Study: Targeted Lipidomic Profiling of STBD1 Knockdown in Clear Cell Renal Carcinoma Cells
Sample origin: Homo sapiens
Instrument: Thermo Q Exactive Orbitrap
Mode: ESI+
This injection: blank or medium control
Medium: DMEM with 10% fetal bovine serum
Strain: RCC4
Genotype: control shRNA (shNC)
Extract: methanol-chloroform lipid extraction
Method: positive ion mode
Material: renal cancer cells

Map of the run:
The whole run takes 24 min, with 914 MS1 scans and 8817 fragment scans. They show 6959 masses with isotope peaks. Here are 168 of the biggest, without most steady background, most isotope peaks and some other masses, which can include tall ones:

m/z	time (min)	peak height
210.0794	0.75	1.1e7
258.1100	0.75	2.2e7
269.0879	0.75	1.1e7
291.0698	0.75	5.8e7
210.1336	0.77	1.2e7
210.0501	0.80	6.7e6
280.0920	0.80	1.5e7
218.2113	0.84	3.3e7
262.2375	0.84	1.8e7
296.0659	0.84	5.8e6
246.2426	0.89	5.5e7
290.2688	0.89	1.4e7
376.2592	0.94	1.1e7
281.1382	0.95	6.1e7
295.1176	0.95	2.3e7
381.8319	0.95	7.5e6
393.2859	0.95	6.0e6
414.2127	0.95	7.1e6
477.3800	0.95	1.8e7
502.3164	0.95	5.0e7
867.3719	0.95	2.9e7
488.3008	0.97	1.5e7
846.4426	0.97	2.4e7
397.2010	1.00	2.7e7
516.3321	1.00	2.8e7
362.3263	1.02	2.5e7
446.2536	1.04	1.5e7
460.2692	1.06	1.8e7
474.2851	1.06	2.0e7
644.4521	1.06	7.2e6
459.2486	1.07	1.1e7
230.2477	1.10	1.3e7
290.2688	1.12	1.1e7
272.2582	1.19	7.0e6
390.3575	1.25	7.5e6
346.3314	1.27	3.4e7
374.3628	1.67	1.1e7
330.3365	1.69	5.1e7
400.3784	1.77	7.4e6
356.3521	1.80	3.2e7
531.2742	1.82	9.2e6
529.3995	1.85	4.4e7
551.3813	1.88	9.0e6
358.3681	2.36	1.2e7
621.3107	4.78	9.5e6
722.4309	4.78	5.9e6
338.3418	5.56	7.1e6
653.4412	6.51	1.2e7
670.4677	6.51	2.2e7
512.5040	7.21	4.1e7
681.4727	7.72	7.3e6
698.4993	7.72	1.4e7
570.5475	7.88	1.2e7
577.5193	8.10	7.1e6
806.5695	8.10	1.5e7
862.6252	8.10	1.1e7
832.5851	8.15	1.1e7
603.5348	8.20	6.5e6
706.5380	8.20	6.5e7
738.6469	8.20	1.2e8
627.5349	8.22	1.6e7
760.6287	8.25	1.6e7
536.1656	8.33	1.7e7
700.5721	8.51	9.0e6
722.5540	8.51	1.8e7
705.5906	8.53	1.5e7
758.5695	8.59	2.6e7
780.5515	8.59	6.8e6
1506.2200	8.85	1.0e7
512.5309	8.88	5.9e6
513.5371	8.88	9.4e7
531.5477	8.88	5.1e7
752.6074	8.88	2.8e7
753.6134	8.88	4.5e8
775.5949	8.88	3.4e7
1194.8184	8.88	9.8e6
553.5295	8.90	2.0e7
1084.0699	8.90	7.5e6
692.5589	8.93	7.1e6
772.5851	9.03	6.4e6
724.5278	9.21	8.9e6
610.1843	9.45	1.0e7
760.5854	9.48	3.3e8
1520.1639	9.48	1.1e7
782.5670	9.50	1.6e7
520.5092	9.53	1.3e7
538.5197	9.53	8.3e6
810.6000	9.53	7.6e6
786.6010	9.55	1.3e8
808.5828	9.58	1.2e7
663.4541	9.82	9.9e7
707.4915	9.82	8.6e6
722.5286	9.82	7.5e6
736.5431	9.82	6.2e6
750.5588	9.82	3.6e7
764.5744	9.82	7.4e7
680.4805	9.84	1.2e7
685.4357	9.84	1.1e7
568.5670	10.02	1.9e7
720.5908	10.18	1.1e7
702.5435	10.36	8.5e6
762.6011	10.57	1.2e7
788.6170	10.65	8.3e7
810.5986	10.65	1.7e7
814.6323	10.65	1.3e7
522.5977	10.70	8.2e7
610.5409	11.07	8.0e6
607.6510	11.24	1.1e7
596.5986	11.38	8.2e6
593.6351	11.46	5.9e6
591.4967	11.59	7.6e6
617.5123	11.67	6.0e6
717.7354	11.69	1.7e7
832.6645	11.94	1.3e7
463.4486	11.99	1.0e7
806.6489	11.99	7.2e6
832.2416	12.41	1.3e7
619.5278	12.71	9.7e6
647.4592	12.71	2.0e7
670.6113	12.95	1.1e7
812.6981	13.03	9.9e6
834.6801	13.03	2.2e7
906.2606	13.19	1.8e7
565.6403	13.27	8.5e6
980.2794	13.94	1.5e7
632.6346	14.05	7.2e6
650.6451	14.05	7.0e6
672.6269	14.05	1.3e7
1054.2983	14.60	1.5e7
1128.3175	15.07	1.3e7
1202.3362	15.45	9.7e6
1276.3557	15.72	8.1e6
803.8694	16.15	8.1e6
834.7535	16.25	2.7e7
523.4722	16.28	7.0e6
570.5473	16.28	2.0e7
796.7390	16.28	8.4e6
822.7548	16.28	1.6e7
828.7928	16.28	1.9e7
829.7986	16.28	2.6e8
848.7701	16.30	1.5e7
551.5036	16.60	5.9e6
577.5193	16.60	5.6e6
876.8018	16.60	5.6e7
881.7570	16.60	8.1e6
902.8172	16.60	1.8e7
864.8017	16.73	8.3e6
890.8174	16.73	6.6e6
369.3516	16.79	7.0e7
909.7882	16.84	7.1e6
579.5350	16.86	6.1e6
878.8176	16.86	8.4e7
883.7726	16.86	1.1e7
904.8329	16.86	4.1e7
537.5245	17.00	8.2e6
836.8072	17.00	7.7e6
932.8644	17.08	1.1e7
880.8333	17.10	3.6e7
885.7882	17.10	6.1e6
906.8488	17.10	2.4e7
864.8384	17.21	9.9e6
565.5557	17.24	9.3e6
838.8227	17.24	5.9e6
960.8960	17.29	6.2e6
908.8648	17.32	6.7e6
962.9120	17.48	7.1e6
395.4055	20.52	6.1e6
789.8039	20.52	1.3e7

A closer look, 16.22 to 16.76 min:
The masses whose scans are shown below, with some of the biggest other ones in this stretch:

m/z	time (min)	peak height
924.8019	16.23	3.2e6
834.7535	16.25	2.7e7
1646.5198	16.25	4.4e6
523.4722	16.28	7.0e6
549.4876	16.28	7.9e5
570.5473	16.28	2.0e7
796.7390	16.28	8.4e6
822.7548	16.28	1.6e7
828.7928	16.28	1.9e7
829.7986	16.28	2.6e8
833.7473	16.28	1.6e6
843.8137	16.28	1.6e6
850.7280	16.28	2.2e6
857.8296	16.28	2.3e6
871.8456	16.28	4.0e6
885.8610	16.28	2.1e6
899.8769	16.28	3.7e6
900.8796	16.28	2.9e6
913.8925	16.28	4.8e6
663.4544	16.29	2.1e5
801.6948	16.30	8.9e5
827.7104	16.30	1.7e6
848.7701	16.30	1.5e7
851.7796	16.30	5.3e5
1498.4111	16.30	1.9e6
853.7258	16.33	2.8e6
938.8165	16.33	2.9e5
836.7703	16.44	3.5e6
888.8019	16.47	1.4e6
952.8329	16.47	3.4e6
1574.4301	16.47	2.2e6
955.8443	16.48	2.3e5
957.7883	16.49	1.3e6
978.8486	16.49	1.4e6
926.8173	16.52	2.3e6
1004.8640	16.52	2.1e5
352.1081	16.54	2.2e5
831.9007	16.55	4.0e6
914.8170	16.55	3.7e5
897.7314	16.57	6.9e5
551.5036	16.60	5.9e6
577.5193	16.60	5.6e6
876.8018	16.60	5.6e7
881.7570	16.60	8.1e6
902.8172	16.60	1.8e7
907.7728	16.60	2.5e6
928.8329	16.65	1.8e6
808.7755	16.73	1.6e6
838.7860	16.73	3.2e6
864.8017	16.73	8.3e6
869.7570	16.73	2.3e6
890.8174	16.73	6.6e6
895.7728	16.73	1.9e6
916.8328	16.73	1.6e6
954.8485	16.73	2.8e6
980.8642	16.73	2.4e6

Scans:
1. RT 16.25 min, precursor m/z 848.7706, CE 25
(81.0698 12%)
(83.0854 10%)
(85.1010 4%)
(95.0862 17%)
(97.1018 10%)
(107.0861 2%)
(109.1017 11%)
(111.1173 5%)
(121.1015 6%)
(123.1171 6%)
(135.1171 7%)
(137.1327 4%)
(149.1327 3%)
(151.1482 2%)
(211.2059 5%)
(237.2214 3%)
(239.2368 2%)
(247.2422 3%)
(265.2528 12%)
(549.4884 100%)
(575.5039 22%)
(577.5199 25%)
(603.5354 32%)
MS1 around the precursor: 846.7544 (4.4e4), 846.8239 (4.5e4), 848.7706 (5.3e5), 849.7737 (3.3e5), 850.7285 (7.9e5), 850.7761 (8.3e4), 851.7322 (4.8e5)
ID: [M+NH4]+ of TG 50:2, C53H98O6 (rule-based lipid annotation).
Peaks:
  81.0698 C6H9+
  83.0854 C6H11+
  85.1010 C6H13+
  95.0862 C7H11+
  97.1018 C7H13+
  109.1017 C8H13+
  111.1173 C8H15+
  121.1015 C9H13+
  123.1171 C9H15+
  135.1171 C10H15+
  137.1327 C10H17+
  211.2059 C14H27O+

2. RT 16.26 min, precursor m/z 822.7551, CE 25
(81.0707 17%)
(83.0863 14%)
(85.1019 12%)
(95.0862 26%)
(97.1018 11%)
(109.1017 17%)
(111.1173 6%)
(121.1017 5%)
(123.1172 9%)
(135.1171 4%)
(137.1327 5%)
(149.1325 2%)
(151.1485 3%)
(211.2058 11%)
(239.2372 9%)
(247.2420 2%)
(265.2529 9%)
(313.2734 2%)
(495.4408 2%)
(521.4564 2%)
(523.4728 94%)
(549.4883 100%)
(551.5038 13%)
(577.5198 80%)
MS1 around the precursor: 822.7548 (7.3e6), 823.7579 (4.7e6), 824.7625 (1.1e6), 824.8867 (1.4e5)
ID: triacylglycerol; TG 48:1; C51H96O6; [M+NH4]+.
Peaks:
  81.0707 C6H9+
  83.0863 C6H11+
  85.1019 C6H13+
  95.0862 C7H11+
  97.1018 C7H13+
  109.1017 C8H13+
  111.1173 C8H15+
  121.1017 C9H13+
  123.1172 C9H15+
  135.1171 C10H15+
  137.1327 C10H17+
  211.2058 C14H27O+
  239.2372 C16H31O+

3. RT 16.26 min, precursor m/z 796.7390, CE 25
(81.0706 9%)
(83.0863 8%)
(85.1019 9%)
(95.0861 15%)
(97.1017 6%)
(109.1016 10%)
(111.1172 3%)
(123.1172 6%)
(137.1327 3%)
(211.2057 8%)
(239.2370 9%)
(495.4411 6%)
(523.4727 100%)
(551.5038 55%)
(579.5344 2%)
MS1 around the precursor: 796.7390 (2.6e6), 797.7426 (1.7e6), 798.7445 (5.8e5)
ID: [M+NH4]+ of TG 46:0, C49H94O6 (rule-based lipid annotation). Only the total of carbons and double bonds is known.
Peaks:
  81.0706 C6H9+
  83.0863 C6H11+
  85.1019 C6H13+
  95.0861 C7H11+
  97.1017 C7H13+
  109.1016 C8H13+
  123.1172 C9H15+
  211.2057 C14H27O+

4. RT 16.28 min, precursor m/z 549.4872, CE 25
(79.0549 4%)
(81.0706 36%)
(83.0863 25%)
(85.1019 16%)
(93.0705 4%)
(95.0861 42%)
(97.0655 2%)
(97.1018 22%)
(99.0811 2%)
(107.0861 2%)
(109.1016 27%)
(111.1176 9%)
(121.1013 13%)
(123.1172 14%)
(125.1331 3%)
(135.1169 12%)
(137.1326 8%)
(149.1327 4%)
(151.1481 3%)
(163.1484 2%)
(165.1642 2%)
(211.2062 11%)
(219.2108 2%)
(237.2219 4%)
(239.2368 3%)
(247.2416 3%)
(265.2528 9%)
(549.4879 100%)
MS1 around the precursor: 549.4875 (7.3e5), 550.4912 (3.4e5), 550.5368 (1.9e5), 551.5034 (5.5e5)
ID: C35H65O4+; most likely C35H66O5 as [M+H-H2O]+. No structure assigned. Confidence 0.92. Likely class: Glycerolipids.
Peaks:
  79.0549 C6H7+
  81.0706 C6H9+
  83.0863 C6H11+
  85.1019 C6H13+
  93.0705 C7H9+
  95.0861 C7H11+
  97.0655 C6H9O+
  97.1018 C7H13+
  99.0811 C6H11O+
  107.0861 C8H11+
  109.1016 C8H13+
  111.1176 C8H15+
  121.1013 C9H13+
  123.1172 C9H15+
  125.1331 C9H17+
  135.1169 C10H15+
  137.1326 C10H17+
  149.1327 C11H17+
  151.1481 C11H19+
  163.1484 C12H19+
  165.1642 C12H21+
  211.2062 C14H27O+
  237.2219 C16H29O+
  549.4879 precursor

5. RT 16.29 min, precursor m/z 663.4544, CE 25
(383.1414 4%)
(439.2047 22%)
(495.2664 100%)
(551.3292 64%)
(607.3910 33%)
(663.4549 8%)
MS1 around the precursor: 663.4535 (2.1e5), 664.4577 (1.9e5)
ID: Likely Tris(2,4-di-tert-butylphenyl)phosphate, CC(C)(C)c1ccc(OP(=O)(Oc2ccc(C(C)(C)C)cc2C(C)(C)C)Oc2ccc(C(C)(C)C)cc2C(C)(C)C)c(C(C)(C)C)c1 (C42H63O4P, [M+H]+).

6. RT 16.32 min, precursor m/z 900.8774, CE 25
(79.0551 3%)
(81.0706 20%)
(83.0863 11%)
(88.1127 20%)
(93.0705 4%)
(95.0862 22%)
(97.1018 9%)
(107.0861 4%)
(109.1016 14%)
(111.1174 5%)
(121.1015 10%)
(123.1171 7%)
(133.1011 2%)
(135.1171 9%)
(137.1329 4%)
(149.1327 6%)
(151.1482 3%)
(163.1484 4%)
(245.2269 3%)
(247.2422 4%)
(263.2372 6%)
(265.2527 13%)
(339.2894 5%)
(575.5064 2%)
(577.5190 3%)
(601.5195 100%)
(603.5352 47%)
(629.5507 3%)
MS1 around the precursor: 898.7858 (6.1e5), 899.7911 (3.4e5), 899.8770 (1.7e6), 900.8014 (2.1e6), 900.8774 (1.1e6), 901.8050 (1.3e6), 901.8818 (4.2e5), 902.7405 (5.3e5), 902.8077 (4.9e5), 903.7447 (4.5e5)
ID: Low-mass fragments fit 149.1327 C11H17+, 135.1171 C10H15+, 123.1171 C9H15+, 121.1015 C9H13+, 109.1016 C8H13+, 97.1018 C7H13+, 95.0862 C7H11+, 88.1127 C5H14N+, 83.0863 C6H11+, 81.0706 C6H9+. No formula scored well. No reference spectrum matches. The spectrum may be mixed.

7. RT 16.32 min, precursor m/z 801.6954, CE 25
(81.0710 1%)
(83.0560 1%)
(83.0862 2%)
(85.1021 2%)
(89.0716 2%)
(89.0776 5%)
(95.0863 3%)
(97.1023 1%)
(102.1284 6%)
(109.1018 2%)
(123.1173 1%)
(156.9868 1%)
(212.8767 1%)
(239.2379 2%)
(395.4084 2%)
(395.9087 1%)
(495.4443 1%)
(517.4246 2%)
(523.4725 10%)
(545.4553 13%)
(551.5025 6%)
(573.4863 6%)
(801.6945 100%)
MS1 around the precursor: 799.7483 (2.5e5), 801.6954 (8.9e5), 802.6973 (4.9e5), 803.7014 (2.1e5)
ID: Comes out with scan 3, and the two masses fit one molecule, C49H94O6, as [M+NH4]+ there and [M+Na]+ here. The ion is then C49H94NaO6+.
Peaks:
  81.0710 C6H9+
  83.0862 C6H11+
  85.1021 C6H13+
  95.0863 C7H11+
  97.1023 C7H13+
  109.1018 C8H13+
  123.1173 C9H15+
  239.2379 C16H31O+
  495.4443 C31H59O4+
  517.4246 C31H58NaO4+
  523.4725 C31H64NaO4+
  545.4553 C33H62NaO4+
  551.5025 C33H68NaO4+
  801.6945 precursor

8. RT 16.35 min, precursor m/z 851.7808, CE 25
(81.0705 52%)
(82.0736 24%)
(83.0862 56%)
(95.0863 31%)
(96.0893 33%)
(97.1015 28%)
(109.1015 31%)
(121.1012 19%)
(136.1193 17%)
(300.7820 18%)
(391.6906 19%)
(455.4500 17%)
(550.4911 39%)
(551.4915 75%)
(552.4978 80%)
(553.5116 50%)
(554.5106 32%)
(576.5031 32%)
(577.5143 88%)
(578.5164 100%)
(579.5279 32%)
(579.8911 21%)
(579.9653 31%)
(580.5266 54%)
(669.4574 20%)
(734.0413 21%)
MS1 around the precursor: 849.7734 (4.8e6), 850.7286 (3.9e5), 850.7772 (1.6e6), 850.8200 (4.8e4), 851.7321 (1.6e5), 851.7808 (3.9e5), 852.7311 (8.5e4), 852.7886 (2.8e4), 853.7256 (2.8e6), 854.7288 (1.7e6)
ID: Composition C52H103N2O6+; not identified further. Another ion of the same compound would help confirm this.

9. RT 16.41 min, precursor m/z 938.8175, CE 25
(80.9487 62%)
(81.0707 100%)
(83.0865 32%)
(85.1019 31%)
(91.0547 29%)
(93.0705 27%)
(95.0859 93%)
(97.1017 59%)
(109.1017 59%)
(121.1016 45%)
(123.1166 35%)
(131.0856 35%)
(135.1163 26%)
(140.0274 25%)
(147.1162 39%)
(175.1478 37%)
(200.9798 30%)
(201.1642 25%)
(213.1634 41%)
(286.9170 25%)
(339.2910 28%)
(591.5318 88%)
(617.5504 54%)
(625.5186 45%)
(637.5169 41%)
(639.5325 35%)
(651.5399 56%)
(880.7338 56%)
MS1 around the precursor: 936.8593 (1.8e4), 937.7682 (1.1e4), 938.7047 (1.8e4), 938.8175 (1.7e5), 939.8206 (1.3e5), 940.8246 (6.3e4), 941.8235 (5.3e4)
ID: C60H108NO6+; most likely C60H104O6 as [M+NH4]+. No structure assigned. Confidence 0.98. Likely class: Glycerolipids.
Peaks:
  81.0707 C6H9+
  83.0865 C6H11+
  85.1019 C6H13+
  91.0547 C7H7+
  93.0705 C7H9+
  95.0859 C7H11+
  97.1017 C7H13+
  109.1017 C8H13+
  121.1016 C9H13+
  123.1166 C9H15+
  131.0856 C10H11+
  201.1642 C15H21+
  339.2910 C21H39O3+
  651.5399 C43H71O4+

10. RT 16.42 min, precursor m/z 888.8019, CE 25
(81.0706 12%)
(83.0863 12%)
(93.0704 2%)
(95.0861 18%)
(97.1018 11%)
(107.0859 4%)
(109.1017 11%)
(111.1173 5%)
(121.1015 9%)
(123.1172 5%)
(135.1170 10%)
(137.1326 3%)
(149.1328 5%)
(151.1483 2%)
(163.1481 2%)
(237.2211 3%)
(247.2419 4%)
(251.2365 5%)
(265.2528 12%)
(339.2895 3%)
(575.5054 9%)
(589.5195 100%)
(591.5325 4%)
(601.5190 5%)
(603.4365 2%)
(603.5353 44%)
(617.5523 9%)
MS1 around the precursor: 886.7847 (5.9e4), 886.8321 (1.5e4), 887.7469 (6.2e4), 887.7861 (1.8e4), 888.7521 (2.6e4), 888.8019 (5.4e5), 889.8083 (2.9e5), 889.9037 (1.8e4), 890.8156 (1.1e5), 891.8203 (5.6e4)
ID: [M+NH4]+ of TG 53:3, C56H102O6 (rule-based lipid annotation). Only the total of carbons and double bonds is known.
Peaks:
  81.0706 C6H9+
  83.0863 C6H11+
  95.0861 C7H11+
  97.1018 C7H13+
  109.1017 C8H13+
  111.1173 C8H15+
  121.1015 C9H13+
  123.1172 C9H15+
  135.1170 C10H15+
  149.1328 C11H17+
  575.5054 C37H67O4+
  617.5523 C40H73O4+

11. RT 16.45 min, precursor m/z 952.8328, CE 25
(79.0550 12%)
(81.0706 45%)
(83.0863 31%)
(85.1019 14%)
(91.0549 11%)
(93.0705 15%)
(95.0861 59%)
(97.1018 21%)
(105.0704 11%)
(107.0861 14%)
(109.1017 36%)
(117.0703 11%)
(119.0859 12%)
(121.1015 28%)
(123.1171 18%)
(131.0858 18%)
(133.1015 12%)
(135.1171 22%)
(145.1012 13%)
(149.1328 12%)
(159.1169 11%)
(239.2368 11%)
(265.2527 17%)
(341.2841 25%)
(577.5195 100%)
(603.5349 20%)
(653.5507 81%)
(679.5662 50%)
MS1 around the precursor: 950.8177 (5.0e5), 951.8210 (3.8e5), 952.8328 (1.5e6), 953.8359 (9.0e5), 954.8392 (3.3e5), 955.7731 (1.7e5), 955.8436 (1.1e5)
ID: triacylglycerol; TG 58:6; C61H106O6; [M+NH4]+.
Peaks:
  79.0550 C6H7+
  81.0706 C6H9+
  83.0863 C6H11+
  85.1019 C6H13+
  91.0549 C7H7+
  93.0705 C7H9+
  95.0861 C7H11+
  97.1018 C7H13+
  105.0704 C8H9+
  107.0861 C8H11+
  109.1017 C8H13+
  117.0703 C9H9+
  119.0859 C9H11+
  121.1015 C9H13+
  123.1171 C9H15+
  131.0858 C10H11+
  133.1015 C10H13+
  135.1171 C10H15+
  145.1012 C11H13+
  149.1328 C11H17+
  159.1169 C12H15+

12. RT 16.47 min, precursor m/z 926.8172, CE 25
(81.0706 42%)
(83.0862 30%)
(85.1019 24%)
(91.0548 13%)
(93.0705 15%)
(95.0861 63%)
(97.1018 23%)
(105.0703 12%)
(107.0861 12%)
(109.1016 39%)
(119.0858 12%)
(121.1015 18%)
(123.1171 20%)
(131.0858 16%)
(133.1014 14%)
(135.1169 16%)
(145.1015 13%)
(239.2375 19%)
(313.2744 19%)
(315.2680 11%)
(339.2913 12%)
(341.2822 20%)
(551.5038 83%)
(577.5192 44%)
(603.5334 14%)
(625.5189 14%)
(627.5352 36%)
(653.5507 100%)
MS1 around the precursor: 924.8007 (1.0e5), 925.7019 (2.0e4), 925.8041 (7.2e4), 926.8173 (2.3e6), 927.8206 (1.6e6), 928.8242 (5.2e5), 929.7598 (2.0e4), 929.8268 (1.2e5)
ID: [M+NH4]+ of TG 56:5, C59H104O6 (rule-based lipid annotation). Sum composition; the individual chains are not resolved.
Peaks:
  81.0706 C6H9+
  83.0862 C6H11+
  85.1019 C6H13+
  91.0548 C7H7+
  93.0705 C7H9+
  95.0861 C7H11+
  97.1018 C7H13+
  105.0703 C8H9+
  107.0861 C8H11+
  109.1016 C8H13+
  119.0858 C9H11+
  121.1015 C9H13+
  123.1171 C9H15+
  131.0858 C10H11+
  133.1014 C10H13+
  135.1169 C10H15+
  145.1015 C11H13+
  239.2375 C16H31O+
  313.2744 C19H37O3+
  339.2913 C21H39O3+

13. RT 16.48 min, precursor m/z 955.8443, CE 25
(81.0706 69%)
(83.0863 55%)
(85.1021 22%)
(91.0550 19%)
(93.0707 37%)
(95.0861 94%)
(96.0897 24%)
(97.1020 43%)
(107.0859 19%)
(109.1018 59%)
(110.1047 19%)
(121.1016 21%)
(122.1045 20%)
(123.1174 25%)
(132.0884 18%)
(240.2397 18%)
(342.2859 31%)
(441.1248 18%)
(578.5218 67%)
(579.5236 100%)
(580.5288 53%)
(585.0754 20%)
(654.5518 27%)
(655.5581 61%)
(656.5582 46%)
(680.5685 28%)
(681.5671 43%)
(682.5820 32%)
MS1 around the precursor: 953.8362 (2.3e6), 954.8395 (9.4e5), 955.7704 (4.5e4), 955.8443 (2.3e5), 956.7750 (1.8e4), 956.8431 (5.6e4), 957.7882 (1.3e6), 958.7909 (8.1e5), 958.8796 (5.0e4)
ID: Composition C60H111N2O6+; not identified further. Another ion of the same compound would help confirm this. Confidence 0.96.
Peaks:
  81.0706 C6H9+
  83.0863 C6H11+
  85.1021 C6H13+
  91.0550 C7H7+
  93.0707 C7H9+
  95.0861 C7H11+
  97.1020 C7H13+
  107.0859 C8H11+
  109.1018 C8H13+
  121.1016 C9H13+
  123.1174 C9H15+
  578.5218 C39H66N2O+•
  655.5581 C42H73NO4+•
  682.5820 C44H76NO4+

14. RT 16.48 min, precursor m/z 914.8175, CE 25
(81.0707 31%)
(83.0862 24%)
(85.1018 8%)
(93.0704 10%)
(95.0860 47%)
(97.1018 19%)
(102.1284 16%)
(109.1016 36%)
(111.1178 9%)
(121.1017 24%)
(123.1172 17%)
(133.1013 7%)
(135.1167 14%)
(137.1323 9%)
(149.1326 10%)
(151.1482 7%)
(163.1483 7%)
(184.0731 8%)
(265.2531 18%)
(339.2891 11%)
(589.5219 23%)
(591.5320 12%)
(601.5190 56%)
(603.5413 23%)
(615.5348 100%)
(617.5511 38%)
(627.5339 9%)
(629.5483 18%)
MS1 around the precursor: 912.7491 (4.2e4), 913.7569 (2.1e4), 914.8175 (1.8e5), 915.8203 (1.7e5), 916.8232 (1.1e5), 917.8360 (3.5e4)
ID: Composition C58H108NO6+; not identified further. Confidence 1.00. Likely class: Glycerolipids.
Peaks:
  81.0707 C6H9+
  83.0862 C6H11+
  85.1018 C6H13+
  93.0704 C7H9+
  95.0860 C7H11+
  97.1018 C7H13+
  109.1016 C8H13+
  111.1178 C8H15+
  121.1017 C9H13+
  123.1172 C9H15+
  133.1013 C10H13+
  135.1167 C10H15+
  137.1323 C10H17+
  149.1326 C11H17+
  151.1482 C11H19+
  163.1483 C12H19+
  265.2531 C18H33O+
  589.5219 C38H69O4+

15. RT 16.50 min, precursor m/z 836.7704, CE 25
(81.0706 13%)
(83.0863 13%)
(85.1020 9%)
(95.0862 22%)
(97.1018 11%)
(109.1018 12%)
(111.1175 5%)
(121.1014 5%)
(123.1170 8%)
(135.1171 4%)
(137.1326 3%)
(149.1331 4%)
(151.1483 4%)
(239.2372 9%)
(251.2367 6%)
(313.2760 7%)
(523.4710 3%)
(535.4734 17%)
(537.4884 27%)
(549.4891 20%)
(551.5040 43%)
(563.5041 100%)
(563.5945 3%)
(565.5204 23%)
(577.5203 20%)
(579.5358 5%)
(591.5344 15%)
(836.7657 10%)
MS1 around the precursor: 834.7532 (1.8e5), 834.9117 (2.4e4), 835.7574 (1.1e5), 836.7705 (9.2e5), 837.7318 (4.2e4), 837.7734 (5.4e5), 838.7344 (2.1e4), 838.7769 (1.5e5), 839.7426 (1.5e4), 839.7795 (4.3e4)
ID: Level 3: TG 49:1 | C52H98O6 | [M+NH4]+. Sum composition; the individual chains are not resolved.
Peaks:
  81.0706 C6H9+
  83.0863 C6H11+
  85.1020 C6H13+
  95.0862 C7H11+
  97.1018 C7H13+
  109.1018 C8H13+
  111.1175 C8H15+
  121.1014 C9H13+
  123.1170 C9H15+
  149.1331 C11H17+
  151.1483 C11H19+
  239.2372 C16H31O+
  313.2760 C19H37O3+
  535.4734 C34H63O4+
  549.4891 C35H65O4+
  565.5204 C36H69O4+
  577.5203 C37H69O4+
  579.5358 C37H71O4+
  836.7657 precursor

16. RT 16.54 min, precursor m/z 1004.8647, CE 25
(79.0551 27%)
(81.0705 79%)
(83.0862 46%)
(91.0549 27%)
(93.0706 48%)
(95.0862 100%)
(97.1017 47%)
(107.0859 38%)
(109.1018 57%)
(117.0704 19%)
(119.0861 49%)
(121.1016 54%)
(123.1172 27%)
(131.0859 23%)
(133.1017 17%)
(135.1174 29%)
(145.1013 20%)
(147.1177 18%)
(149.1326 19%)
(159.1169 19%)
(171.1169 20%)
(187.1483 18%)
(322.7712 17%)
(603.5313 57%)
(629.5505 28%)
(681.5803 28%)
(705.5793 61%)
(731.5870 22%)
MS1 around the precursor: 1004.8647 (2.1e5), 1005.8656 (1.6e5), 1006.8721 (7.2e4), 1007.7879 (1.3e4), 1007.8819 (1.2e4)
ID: Composition C65H114NO6+; not identified further. Confidence 0.97. Likely class: Glycerolipids.
Peaks:
  79.0551 C6H7+
  81.0705 C6H9+
  83.0862 C6H11+
  91.0549 C7H7+
  93.0706 C7H9+
  95.0862 C7H11+
  97.1017 C7H13+
  107.0859 C8H11+
  109.1018 C8H13+
  117.0704 C9H9+
  119.0861 C9H11+
  121.1016 C9H13+
  123.1172 C9H15+
  131.0859 C10H11+
  133.1017 C10H13+
  135.1174 C10H15+
  145.1013 C11H13+
  147.1177 C11H15+
  149.1326 C11H17+
  159.1169 C12H15+
  171.1169 C13H15+
  187.1483 C14H19+
  731.5870 C48H77NO4+•

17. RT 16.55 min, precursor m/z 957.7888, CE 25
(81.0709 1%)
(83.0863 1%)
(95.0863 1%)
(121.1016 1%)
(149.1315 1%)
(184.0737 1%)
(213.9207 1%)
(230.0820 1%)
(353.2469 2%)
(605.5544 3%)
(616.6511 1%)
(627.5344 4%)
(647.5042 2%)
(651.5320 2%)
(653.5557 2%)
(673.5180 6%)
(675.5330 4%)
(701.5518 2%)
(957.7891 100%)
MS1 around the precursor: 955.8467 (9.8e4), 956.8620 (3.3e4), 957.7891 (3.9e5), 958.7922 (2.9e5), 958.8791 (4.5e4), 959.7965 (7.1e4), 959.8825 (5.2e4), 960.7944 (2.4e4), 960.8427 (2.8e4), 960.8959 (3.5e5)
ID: Comes out with scan 11, and the two masses fit one molecule, C61H106O6, as [M+NH4]+ there and [M+Na]+ here. So this ion is probably C61H106NaO6+.
Peaks:
  81.0709 C6H9+
  83.0863 C6H11+
  95.0863 C7H11+
  121.1016 C9H13+
  353.2469 C22H34NaO2+
  605.5544 C39H73O4+
  627.5344 C39H72NaO4+
  647.5042 C41H68NaO4+
  653.5557 C43H73O4+
  673.5180 C43H70NaO4+
  701.5518 C45H74NaO4+
  957.7891 precursor

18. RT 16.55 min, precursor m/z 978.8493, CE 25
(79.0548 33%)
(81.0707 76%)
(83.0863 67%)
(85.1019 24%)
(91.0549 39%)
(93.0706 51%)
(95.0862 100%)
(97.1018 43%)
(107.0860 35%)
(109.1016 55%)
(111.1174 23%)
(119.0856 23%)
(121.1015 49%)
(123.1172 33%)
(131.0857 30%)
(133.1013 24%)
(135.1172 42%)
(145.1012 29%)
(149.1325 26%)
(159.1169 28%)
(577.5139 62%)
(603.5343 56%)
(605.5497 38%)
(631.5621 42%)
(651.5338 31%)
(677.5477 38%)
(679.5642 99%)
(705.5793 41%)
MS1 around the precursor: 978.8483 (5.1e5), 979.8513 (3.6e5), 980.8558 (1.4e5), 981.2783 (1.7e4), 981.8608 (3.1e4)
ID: Composition C63H112NO6+; not identified further. Confidence 1.00. Likely class: Glycerolipids.
Peaks:
  79.0548 C6H7+
  81.0707 C6H9+
  83.0863 C6H11+
  85.1019 C6H13+
  91.0549 C7H7+
  93.0706 C7H9+
  95.0862 C7H11+
  97.1018 C7H13+
  107.0860 C8H11+
  109.1016 C8H13+
  111.1174 C8H15+
  119.0856 C9H11+
  121.1015 C9H13+
  123.1172 C9H15+
  131.0857 C10H11+
  133.1013 C10H13+
  135.1172 C10H15+
  145.1012 C11H13+
  149.1325 C11H17+
  159.1169 C12H15+

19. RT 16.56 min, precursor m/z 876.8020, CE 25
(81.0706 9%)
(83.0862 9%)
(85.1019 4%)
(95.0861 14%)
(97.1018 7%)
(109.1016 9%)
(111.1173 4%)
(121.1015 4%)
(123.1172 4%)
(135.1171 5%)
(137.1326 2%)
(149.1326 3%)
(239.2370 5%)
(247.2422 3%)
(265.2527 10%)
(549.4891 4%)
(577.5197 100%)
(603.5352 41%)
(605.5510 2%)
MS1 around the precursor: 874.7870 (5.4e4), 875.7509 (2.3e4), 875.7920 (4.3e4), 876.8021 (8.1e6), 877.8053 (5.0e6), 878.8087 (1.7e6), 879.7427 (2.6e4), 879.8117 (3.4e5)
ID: Level 3: TG 52:2 | C55H102O6 | [M+NH4]+. Only the total of carbons and double bonds is known.
Peaks:
  81.0706 C6H9+
  83.0862 C6H11+
  95.0861 C7H11+
  97.1018 C7H13+
  109.1016 C8H13+
  121.1015 C9H13+
  123.1172 C9H15+
  135.1171 C10H15+
  549.4891 C35H65O4+

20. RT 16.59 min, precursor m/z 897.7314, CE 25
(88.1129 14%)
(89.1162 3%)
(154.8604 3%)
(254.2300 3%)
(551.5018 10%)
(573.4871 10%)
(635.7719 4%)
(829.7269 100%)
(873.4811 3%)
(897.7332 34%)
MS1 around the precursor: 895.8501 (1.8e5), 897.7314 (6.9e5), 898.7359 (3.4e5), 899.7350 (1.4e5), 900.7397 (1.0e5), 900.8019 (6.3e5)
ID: Comes out with scan 19, and the two masses fit one molecule, C55H102O6, as [M+NH4]+ there and [M+K]+ here. That would make the ion C55H102KO6+.

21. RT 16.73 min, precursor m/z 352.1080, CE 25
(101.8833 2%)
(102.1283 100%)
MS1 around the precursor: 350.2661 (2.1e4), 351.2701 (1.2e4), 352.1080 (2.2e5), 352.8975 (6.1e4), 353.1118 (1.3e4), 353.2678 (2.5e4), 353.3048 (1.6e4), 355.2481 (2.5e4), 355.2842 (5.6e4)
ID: Low-mass fragments fit 102.1283 C6H16N+. Formula candidates: C9H22NO13+ 0.08. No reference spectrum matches.

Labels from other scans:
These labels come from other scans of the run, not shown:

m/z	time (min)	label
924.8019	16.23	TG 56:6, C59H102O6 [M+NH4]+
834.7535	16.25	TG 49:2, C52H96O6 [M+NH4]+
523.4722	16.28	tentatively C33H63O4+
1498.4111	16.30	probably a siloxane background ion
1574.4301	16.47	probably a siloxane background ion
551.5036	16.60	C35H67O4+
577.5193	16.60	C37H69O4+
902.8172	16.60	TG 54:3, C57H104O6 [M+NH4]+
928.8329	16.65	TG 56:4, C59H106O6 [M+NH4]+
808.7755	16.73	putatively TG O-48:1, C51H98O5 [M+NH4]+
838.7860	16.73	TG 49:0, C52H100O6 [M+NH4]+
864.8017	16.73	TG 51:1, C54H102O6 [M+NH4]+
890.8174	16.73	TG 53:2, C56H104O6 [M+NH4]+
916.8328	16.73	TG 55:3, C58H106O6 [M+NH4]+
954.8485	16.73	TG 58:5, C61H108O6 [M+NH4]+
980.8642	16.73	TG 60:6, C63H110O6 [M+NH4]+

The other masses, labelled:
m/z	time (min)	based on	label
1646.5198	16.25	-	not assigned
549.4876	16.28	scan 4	probably C35H66O5 [M+H-H2O]+
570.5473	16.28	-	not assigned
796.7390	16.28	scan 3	TG 46:0, C49H94O6 [M+NH4]+
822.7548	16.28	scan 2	TG 48:1, C51H96O6 [M+NH4]+
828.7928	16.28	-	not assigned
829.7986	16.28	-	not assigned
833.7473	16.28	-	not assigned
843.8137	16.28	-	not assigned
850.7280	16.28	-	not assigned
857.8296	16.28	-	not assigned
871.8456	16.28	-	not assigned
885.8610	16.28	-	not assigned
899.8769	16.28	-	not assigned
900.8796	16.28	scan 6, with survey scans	probably an isotope peak of 899.8769
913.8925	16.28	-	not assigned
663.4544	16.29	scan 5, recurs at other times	likely Tris(2,4-di-tert-butylphenyl)phosphate, C42H63O4P [M+H]+, usually a lab contaminant (perhaps background, or a peak's tail)
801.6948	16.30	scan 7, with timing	probably [M+Na]+ of the molecule that gives 796.7390 (TG 46:0)
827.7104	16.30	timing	probably [M+Na]+ of the molecule that gives 822.7548 (TG 48:1)
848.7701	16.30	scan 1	TG 50:2, C53H98O6 [M+NH4]+
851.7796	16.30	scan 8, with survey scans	probably an isotope peak of 848.7701, and not the ion that its scan alone suggests
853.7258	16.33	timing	probably [M+Na]+ of the molecule that gives 848.7701 (TG 50:2)
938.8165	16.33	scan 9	probably C60H104O6 [M+NH4]+
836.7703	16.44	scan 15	TG 49:1, C52H98O6 [M+NH4]+
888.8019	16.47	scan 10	TG 53:3, C56H102O6 [M+NH4]+
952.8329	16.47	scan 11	TG 58:6, C61H106O6 [M+NH4]+
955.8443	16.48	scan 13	probably C60H111N2O6+
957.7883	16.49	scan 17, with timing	probably [M+Na]+ of the molecule that gives 952.8329 (TG 58:6)
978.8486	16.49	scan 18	C63H112NO6+
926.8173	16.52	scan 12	TG 56:5, C59H104O6 [M+NH4]+
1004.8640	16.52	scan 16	C65H114NO6+
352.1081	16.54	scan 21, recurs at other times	not assigned (perhaps background, or a peak's tail)
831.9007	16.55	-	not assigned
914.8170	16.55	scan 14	C58H108NO6+
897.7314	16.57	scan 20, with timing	probably [M+K]+ of the molecule that gives 876.8018 (TG 52:2)
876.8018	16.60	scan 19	TG 52:2, C55H102O6 [M+NH4]+
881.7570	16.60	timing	probably [M+Na]+ of the molecule that gives 876.8018 (TG 52:2)
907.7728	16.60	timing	probably [M+Na]+ of the molecule that gives 902.8172 (TG 54:3)
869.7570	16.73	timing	probably [M+Na]+ of the molecule that gives 864.8017 (TG 51:1)
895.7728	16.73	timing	probably [M+Na]+ of the molecule that gives 890.8174 (TG 53:2)

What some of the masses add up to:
- At 16.28 min, 2 masses probably come from one molecule, TG 48:1 (C51H96O6): 822.7548 [M+NH4]+ and 827.7104 [M+Na]+.
- At 16.28 min, 2 masses probably come from one molecule, TG 46:0 (C49H94O6): 796.7390 [M+NH4]+ and 801.6948 [M+Na]+.
- At 16.30 min, 2 masses probably come from one molecule, TG 50:2 (C53H98O6): 848.7701 [M+NH4]+ and 853.7258 [M+Na]+.
- At 16.47 min, 2 masses probably come from one molecule, TG 58:6 (C61H106O6): 952.8329 [M+NH4]+ and 957.7883 [M+Na]+.
- At 16.60 min, 3 masses probably come from one molecule, TG 52:2 (C55H102O6): 876.8018 [M+NH4]+, 881.7570 [M+Na]+ and 897.7314 [M+K]+.
- At 16.60 min, 2 masses probably come from one molecule, TG 54:3 (C57H104O6): 902.8172 [M+NH4]+ and 907.7728 [M+Na]+.
- At 16.73 min, 2 masses probably come from one molecule, TG 51:1 (C54H102O6): 864.8017 [M+NH4]+ and 869.7570 [M+Na]+.
- At 16.73 min, 2 masses probably come from one molecule, TG 53:2 (C56H104O6): 890.8174 [M+NH4]+ and 895.7728 [M+Na]+.